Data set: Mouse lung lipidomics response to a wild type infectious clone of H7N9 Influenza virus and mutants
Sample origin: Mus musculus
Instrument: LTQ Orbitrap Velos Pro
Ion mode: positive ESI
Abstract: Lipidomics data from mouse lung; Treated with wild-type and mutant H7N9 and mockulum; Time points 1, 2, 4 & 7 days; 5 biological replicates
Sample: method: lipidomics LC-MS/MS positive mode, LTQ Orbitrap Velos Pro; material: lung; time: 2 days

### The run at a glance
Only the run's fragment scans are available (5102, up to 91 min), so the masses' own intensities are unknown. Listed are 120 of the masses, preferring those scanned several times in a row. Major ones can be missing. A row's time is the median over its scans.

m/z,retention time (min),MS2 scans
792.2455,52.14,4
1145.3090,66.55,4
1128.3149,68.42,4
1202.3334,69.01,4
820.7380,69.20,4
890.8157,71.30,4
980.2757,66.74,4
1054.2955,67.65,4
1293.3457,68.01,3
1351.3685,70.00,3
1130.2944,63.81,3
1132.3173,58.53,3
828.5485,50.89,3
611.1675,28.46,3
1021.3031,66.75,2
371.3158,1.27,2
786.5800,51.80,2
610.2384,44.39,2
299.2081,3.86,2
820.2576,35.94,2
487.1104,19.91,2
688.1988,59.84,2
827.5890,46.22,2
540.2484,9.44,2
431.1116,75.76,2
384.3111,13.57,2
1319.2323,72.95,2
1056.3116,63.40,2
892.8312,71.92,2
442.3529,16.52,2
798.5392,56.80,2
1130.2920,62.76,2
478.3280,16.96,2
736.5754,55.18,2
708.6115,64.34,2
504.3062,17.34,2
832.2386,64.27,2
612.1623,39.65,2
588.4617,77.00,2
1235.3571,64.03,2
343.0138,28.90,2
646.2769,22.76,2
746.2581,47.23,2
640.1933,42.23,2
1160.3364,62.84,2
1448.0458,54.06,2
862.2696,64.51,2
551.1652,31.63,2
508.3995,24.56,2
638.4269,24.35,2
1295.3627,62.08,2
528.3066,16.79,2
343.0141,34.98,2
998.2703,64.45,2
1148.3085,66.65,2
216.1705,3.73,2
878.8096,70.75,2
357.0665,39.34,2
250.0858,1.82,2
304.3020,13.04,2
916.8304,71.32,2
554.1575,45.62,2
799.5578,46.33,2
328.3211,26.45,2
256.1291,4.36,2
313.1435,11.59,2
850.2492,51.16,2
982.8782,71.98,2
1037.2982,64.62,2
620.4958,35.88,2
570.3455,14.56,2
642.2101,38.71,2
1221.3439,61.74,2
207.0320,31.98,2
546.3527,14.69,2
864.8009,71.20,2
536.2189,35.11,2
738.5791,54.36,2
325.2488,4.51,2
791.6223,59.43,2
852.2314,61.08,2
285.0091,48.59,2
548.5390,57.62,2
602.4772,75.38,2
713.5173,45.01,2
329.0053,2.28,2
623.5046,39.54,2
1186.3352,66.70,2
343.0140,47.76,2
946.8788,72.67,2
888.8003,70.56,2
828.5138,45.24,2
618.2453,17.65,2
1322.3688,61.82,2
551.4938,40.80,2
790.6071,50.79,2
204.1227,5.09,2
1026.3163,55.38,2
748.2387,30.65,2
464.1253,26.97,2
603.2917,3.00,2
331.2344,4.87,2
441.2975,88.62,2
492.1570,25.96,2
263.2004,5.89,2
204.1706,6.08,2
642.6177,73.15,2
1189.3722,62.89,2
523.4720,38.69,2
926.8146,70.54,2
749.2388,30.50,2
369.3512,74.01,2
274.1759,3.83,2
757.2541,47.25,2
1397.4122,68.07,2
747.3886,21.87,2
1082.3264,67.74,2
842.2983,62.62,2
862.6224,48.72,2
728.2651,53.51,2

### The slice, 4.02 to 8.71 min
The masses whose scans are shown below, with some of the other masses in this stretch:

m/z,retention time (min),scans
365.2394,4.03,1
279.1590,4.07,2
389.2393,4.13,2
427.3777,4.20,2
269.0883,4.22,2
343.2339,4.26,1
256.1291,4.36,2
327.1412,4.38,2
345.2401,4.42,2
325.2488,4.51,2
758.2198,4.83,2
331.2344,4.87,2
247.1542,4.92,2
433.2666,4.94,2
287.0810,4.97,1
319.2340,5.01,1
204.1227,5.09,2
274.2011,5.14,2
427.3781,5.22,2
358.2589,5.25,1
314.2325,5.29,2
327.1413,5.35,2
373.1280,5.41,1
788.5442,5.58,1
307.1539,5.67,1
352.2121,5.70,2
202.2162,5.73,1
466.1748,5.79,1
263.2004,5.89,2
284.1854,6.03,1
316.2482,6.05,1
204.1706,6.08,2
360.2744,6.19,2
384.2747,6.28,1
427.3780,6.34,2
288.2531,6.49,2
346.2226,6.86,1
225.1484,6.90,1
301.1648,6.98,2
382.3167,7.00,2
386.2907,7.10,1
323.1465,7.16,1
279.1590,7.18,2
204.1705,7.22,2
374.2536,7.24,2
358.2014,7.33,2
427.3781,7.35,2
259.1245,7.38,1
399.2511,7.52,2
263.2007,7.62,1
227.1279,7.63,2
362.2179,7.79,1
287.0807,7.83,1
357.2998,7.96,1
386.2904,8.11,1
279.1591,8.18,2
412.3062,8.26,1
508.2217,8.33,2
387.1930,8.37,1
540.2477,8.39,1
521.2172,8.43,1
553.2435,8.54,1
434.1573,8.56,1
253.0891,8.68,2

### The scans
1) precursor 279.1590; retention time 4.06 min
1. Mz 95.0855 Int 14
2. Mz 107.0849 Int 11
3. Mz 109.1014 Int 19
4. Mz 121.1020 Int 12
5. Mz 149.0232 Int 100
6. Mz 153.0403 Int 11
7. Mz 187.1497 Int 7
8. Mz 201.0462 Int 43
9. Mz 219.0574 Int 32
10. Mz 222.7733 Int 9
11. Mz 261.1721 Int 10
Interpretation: C16H23O4+; most likely C16H22O4 as [M+H]+. No structure assigned. Class: Benzene and substituted derivatives.
Peak formulas, by exact mass:
  95.0855 = C7H11+
  107.0849 = C8H11+
  109.1014 = C8H13+
  121.1020 = C9H13+
  149.0232 = C8H5O3+

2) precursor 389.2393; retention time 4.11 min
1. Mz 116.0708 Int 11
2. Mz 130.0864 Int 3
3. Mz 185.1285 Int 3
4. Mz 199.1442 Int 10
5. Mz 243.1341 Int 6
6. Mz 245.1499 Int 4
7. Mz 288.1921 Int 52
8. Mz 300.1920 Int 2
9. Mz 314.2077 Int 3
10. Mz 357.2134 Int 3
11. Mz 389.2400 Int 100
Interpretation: Fragments with one fitting formula: 130.0864 C6H12NO2+, 116.0708 C5H10NO2+. Formula candidates: C17H33N4O6+ 0.27. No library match.

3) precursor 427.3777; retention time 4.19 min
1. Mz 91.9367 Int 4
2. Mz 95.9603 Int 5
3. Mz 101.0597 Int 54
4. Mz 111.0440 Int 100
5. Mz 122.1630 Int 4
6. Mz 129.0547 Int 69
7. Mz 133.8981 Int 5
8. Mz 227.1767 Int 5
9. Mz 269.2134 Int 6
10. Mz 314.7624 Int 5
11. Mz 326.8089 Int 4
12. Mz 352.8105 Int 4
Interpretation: C26H51O4+; most likely C26H50O4 as [M+H]+. No structure assigned. Class: Fatty Acyls.
Chance of each structure for C26H50O4 [M+H]+:
  bis(8-methylnonyl) hexanedioate, CC(C)CCCCCCCOC(=O)CCCCC(=O)OCCCCCCCC(C)C 0.21
  didecyl hexanedioate, CCCCCCCCCCOC(=O)CCCCC(=O)OCCCCCCCCCC 0.08
  bis(5-methyl-2-propan-2-ylhexyl) hexanedioate, CC(C)CCC(COC(=O)CCCCC(=O)OCC(CCC(C)C)C(C)C)C(C)C 0.03
  other 0.68
Peak formulas, by exact mass:
  101.0597 = C5H9O2+
  111.0440 = C6H7O2+
  129.0547 = C6H9O3+

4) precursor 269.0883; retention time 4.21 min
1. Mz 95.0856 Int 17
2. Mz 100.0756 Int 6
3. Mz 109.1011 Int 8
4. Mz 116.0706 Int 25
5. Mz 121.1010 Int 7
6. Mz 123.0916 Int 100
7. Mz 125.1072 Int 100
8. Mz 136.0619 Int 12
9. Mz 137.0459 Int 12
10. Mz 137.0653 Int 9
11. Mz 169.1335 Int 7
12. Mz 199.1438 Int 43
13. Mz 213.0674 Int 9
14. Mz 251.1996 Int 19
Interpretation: Neutral losses: C5H8O4 to 137.0459. Fragments with one fitting formula: 137.0459 C5H5N4O+, 136.0619 C5H6N5+, 125.1072 C7H13N2+, 123.0916 C7H11N2+, 121.1010 C9H13+, 116.0706 C5H10NO2+, 100.0756 C5H10NO+, 95.0856 C7H11+. No formula scored well. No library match.

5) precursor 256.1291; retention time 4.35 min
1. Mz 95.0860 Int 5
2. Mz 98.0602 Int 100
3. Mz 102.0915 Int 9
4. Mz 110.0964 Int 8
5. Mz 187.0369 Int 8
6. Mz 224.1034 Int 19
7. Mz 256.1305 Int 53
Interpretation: Neutral losses: CH4O to 224.1034. Formula candidates: C11H18N3O4+ 0.83. Top candidate: [M+H]+ of C11H17N3O4. Assuming C11H18N3O4+: assigned product ions: 224.1034 C10H14N3O3+, 110.0964 C7H12N+, 102.0915 C5H12NO+, 98.0602 C5H8NO+, 95.0860 C7H11+. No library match.

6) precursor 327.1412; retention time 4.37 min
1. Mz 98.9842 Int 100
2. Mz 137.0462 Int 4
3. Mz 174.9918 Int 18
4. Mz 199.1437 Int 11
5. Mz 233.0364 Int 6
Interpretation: Ion formula probably C14H24NaO7+. The call may need more than this one scan.

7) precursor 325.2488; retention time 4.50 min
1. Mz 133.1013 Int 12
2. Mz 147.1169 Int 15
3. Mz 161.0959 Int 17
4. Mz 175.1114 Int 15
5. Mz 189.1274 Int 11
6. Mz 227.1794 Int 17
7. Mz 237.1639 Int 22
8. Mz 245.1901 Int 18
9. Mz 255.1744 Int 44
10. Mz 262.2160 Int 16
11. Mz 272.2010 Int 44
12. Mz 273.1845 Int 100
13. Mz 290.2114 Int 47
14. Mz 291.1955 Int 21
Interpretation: Neutral losses: H2O + NH3 to 290.2114. Fragments with one fitting formula: 147.1169 C11H15+, 133.1013 C10H13+. Formula candidates: C18H33N2O3+ 0.44. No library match.

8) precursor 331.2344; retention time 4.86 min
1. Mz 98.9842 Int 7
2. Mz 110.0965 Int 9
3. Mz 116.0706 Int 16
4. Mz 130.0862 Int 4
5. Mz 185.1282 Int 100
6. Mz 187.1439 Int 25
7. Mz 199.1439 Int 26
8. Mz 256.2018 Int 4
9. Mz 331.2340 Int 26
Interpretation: Fragments with one fitting formula: 116.0706 C5H10NO2+, 110.0965 C7H12N+. Formula candidates: C15H31N4O4+ 0.11. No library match.

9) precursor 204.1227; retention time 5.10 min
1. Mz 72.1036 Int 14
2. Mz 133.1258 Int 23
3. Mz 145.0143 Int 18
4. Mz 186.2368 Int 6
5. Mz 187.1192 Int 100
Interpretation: Ion formula probably C9H18NO4+.

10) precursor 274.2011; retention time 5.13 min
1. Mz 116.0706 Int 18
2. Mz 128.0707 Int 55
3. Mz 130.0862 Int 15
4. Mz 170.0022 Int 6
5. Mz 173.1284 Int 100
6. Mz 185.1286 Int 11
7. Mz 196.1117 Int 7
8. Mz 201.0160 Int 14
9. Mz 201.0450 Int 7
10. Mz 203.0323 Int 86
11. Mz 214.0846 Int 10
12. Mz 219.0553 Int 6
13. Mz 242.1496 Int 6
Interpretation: Fragments with one fitting formula: 130.0862 C6H12NO2+, 128.0707 C6H10NO2+, 116.0706 C5H10NO2+. No formula scored well. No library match.

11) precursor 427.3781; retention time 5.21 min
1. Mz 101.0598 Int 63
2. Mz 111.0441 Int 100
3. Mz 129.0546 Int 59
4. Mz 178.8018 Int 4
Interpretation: C26H51O4+; most likely C26H50O4 as [M+H]+. No structure assigned. Class: Fatty Acyls.
Chance of each structure for C26H50O4 [M+H]+:
  bis(8-methylnonyl) hexanedioate, CC(C)CCCCCCCOC(=O)CCCCC(=O)OCCCCCCCC(C)C 0.21
  didecyl hexanedioate, CCCCCCCCCCOC(=O)CCCCC(=O)OCCCCCCCCCC 0.08
  bis(5-methyl-2-propan-2-ylhexyl) hexanedioate, CC(C)CCC(COC(=O)CCCCC(=O)OCC(CCC(C)C)C(C)C)C(C)C 0.03
  other 0.68
Peak formulas, by exact mass:
  101.0598 = C5H9O2+
  111.0441 = C6H7O2+
  129.0546 = C6H9O3+

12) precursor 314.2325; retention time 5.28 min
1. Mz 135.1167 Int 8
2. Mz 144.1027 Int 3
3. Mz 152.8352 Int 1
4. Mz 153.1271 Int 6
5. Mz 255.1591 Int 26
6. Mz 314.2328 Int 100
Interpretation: Ion formula C17H32NO4+; adduct and structure open. Class: Fatty Acyls.
Peak formulas, by exact mass:
  135.1167 = C10H15+
  144.1027 = C7H14NO2+
  153.1271 = C10H17O+
  255.1591 = C14H23O4+ (C3H9N lost)
  314.2328 = C17H32NO4+ (precursor)

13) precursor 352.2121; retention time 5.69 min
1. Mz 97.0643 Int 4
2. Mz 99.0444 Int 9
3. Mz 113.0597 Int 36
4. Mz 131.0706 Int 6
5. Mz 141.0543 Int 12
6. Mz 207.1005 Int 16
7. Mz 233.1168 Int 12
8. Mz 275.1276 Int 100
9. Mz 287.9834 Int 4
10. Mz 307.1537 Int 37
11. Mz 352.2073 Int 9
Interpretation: Ion formula probably C19H30NO5+.
Peak formulas, by exact mass:
  97.0643 = C6H9O+
  99.0444 = C5H7O2+
  113.0597 = C6H9O2+
  131.0706 = C6H11O3+
  141.0543 = C7H9O3+
  233.1168 = C14H17O3+
  275.1276 = C16H19O4+
  307.1537 = C17H23O5+ (C2H7N lost)

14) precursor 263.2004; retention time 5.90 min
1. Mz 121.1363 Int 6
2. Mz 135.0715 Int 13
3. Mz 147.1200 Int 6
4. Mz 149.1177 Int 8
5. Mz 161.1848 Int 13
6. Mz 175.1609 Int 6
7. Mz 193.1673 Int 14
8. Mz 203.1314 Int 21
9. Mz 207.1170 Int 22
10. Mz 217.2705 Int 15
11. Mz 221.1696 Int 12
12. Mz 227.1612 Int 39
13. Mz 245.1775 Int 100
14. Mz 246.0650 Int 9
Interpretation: Ion formula C17H27O2+; adduct and structure open. This scan alone may not settle the call. Some main peaks are unassigned, so the spectrum may be mixed.

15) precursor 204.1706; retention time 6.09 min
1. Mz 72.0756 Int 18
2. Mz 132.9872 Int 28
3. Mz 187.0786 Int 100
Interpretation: Ion formula C9H22N3O2+; adduct and structure open. This scan alone may not settle the call. Some main peaks are unassigned, so the spectrum may be mixed.

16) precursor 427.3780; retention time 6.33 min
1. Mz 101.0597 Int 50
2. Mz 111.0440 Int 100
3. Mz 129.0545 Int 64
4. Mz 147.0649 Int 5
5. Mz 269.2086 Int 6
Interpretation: C26H51O4+; most likely C26H50O4 as [M+H]+. No structure assigned. Class: Fatty Acyls.
Chance of each structure for C26H50O4 [M+H]+:
  bis(8-methylnonyl) hexanedioate, CC(C)CCCCCCCOC(=O)CCCCC(=O)OCCCCCCCC(C)C 0.21
  didecyl hexanedioate, CCCCCCCCCCOC(=O)CCCCC(=O)OCCCCCCCCCC 0.08
  bis(5-methyl-2-propan-2-ylhexyl) hexanedioate, CC(C)CCC(COC(=O)CCCCC(=O)OCC(CCC(C)C)C(C)C)C(C)C 0.03
  other 0.68
Peak formulas, by exact mass:
  101.0597 = C5H9O2+
  111.0440 = C6H7O2+
  129.0545 = C6H9O3+
  147.0649 = C6H11O4+

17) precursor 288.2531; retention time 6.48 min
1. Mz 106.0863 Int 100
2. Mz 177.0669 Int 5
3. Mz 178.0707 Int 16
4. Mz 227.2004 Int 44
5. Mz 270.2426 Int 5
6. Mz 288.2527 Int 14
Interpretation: [M+H]+ of C16H33NO3; probably Lauryl diethanolamide, CCCCCCCCCCCC(=O)N(CCO)CCO or a near isomer. Class: Fatty Acyls.
Chance of each structure for C16H33NO3 [M+H]+:
  Lauryl diethanolamide, CCCCCCCCCCCC(=O)N(CCO)CCO 0.43
  other 0.57
Peak formulas, by exact mass:
  106.0863 = C4H12NO2+
  227.2004 = C14H27O2+ (C2H7NO lost)
  270.2426 = C16H32NO2+ (H2O lost)
  288.2527 = C16H34NO3+ (precursor)

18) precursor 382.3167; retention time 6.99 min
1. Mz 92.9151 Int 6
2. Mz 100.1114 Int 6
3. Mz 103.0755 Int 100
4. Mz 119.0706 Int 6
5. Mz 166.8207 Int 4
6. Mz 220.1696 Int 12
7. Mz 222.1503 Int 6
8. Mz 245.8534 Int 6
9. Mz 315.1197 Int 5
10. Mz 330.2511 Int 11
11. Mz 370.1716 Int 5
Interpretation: Fragments with one fitting formula: 119.0706 C5H11O3+, 103.0755 C5H11O2+, 100.1114 C6H14N+. No formula scored well. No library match.

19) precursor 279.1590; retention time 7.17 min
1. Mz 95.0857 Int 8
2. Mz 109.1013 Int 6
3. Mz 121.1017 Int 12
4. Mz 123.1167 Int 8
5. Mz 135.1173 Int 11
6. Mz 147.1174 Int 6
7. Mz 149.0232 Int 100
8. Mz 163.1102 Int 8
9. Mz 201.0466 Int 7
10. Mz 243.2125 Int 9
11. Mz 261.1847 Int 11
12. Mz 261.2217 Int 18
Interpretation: C16H23O4+; most likely C16H22O4 as [M+H]+. No structure assigned. Class: Benzene and substituted derivatives.
Peak formulas, by exact mass:
  95.0857 = C7H11+
  109.1013 = C8H13+
  121.1017 = C9H13+
  123.1167 = C9H15+
  135.1173 = C10H15+
  147.1174 = C11H15+
  149.0232 = C8H5O3+

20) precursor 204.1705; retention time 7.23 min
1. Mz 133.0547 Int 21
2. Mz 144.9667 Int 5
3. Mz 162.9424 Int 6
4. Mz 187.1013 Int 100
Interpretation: Ion formula C9H22N3O2+; adduct and structure open. This scan alone may not settle the call. Some main peaks are unassigned, so the spectrum may be mixed.

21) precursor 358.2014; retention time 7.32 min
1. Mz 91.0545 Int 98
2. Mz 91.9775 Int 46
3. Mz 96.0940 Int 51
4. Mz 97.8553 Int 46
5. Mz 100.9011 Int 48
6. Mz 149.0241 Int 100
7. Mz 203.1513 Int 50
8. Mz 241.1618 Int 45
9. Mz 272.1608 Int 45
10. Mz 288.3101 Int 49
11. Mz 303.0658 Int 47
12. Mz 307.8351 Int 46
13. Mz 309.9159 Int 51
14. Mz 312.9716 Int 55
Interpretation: Ion formula probably C21H28NO4+.

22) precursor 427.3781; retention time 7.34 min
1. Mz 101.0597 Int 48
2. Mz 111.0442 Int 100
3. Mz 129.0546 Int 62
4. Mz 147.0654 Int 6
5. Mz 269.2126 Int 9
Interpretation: C26H51O4+; most likely C26H50O4 as [M+H]+. No structure assigned. Class: Fatty Acyls.
Chance of each structure for C26H50O4 [M+H]+:
  bis(8-methylnonyl) hexanedioate, CC(C)CCCCCCCOC(=O)CCCCC(=O)OCCCCCCCC(C)C 0.21
  didecyl hexanedioate, CCCCCCCCCCOC(=O)CCCCC(=O)OCCCCCCCCCC 0.08
  bis(5-methyl-2-propan-2-ylhexyl) hexanedioate, CC(C)CCC(COC(=O)CCCCC(=O)OCC(CCC(C)C)C(C)C)C(C)C 0.03
  other 0.68
Peak formulas, by exact mass:
  101.0597 = C5H9O2+
  111.0442 = C6H7O2+
  129.0546 = C6H9O3+
  147.0654 = C6H11O4+

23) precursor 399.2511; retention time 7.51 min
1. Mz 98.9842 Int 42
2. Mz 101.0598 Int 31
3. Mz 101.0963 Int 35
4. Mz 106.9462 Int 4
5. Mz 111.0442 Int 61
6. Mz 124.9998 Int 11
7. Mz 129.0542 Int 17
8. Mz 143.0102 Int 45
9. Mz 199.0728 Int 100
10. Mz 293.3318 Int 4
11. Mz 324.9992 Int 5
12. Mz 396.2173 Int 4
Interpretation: Fragments with one fitting formula: 111.0442 C6H7O2+, 101.0963 C6H13O+, 101.0598 C5H9O2+. Formula candidates: C18H40O7P+ 0.23. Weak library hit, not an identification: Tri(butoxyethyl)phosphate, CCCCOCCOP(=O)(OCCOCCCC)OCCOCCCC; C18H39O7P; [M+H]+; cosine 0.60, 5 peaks.

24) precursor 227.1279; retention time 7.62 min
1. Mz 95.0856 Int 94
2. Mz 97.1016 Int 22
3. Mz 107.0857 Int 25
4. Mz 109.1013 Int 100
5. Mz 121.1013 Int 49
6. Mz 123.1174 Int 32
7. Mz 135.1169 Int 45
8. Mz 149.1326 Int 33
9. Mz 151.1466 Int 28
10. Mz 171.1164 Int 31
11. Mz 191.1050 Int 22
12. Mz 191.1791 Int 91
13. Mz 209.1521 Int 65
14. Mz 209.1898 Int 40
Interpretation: C12H19O4+; most likely C12H18O4 as [M+H]+. No structure assigned.
Peak formulas, by exact mass:
  95.0856 = C7H11+
  97.1016 = C7H13+
  107.0857 = C8H11+
  109.1013 = C8H13+
  121.1013 = C9H13+
  123.1174 = C9H15+
  135.1169 = C10H15+ (C2H4O4 lost)
  149.1326 = C11H17+ (CH2O4 lost)

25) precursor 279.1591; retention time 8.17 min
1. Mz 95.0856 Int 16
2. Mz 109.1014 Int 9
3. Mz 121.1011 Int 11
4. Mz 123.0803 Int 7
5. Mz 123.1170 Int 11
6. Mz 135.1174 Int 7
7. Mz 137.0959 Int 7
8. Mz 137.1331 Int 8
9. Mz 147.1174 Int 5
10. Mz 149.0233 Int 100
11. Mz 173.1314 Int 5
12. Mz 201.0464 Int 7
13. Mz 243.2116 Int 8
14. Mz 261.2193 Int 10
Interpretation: C16H23O4+; most likely C16H22O4 as [M+H]+. No structure assigned. Class: Benzene and substituted derivatives.
Peak formulas, by exact mass:
  95.0856 = C7H11+
  109.1014 = C8H13+
  121.1011 = C9H13+
  123.0803 = C8H11O+
  123.1170 = C9H15+
  135.1174 = C10H15+
  137.0959 = C9H13O+
  137.1331 = C10H17+
  147.1174 = C11H15+
  149.0233 = C8H5O3+

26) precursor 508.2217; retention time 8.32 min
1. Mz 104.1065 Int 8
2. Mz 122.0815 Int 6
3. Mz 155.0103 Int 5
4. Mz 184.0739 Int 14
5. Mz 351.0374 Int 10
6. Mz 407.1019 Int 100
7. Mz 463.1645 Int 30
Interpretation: Neutral losses: C2H7N to 463.1645. Fragments with one fitting formula: 122.0815 C4H12NO3+, 104.1065 C5H14NO+. No formula scored well. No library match.

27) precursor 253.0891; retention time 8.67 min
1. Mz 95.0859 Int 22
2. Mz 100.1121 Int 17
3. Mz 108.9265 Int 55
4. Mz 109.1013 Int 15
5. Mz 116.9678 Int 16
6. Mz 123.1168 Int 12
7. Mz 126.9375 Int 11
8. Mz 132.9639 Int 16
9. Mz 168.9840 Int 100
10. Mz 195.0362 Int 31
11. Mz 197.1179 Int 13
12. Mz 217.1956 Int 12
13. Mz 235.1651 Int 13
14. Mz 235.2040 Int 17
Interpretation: Fragments with one fitting formula: 123.1168 C9H15+, 109.1013 C8H13+, 95.0859 C7H11+. No formula scored well. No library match.

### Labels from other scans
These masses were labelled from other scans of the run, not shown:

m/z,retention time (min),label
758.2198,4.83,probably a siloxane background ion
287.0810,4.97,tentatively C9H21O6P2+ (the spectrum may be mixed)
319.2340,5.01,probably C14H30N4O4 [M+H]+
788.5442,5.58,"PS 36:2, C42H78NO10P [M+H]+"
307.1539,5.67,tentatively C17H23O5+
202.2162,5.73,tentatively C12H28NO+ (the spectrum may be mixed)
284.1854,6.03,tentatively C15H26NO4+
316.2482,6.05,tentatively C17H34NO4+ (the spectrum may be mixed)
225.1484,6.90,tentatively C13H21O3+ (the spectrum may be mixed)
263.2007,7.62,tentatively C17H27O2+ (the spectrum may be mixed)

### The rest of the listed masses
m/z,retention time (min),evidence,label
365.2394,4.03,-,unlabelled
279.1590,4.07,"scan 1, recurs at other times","probably C16H22O4 [M+H]+ (perhaps background, or a peak's tail)"
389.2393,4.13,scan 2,unlabelled
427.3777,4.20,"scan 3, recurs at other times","probably C26H50O4 [M+H]+ (perhaps background, or a peak's tail)"
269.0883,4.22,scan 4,unlabelled
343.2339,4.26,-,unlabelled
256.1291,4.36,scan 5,unlabelled
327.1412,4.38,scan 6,tentatively C14H24NaO7+
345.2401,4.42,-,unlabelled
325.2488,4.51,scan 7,unlabelled
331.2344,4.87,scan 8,unlabelled
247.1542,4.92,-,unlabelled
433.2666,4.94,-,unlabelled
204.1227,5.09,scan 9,tentatively C9H18NO4+
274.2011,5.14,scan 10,unlabelled
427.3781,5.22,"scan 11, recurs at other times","probably C26H50O4 [M+H]+ (perhaps background, or a peak's tail)"
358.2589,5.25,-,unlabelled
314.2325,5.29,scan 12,C17H32NO4+
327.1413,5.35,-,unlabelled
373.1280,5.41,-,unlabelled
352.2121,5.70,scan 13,tentatively C19H30NO5+
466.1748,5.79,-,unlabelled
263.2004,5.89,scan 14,probably C17H27O2+ (the spectrum may be mixed)
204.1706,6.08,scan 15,probably C9H22N3O2+ (the spectrum may be mixed)
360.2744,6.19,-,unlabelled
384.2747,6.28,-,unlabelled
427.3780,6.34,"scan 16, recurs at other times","probably C26H50O4 [M+H]+ (perhaps background, or a peak's tail)"
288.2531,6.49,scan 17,"likely Lauryl diethanolamide or an isomer, C16H33NO3 [M+H]+, usually a lab contaminant"
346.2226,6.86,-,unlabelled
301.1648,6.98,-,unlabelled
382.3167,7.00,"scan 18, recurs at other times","unlabelled (perhaps background, or a peak's tail)"
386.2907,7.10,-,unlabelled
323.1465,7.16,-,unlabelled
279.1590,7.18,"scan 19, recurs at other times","probably C16H22O4 [M+H]+ (perhaps background, or a peak's tail)"
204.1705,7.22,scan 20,probably C9H22N3O2+ (the spectrum may be mixed)
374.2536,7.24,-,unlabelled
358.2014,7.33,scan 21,tentatively C21H28NO4+
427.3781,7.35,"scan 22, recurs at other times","probably C26H50O4 [M+H]+ (perhaps background, or a peak's tail)"
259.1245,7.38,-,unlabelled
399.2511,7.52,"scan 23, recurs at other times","unlabelled (perhaps background, or a peak's tail)"
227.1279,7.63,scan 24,probably C12H18O4 [M+H]+
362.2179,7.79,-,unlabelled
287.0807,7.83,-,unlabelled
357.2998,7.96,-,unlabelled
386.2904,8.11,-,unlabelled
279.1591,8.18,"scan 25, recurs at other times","probably C16H22O4 [M+H]+ (perhaps background, or a peak's tail)"
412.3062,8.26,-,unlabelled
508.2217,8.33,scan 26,unlabelled
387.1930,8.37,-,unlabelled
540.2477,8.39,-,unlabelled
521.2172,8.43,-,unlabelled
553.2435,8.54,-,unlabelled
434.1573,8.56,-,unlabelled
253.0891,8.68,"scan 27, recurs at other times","unlabelled (perhaps background, or a peak's tail)"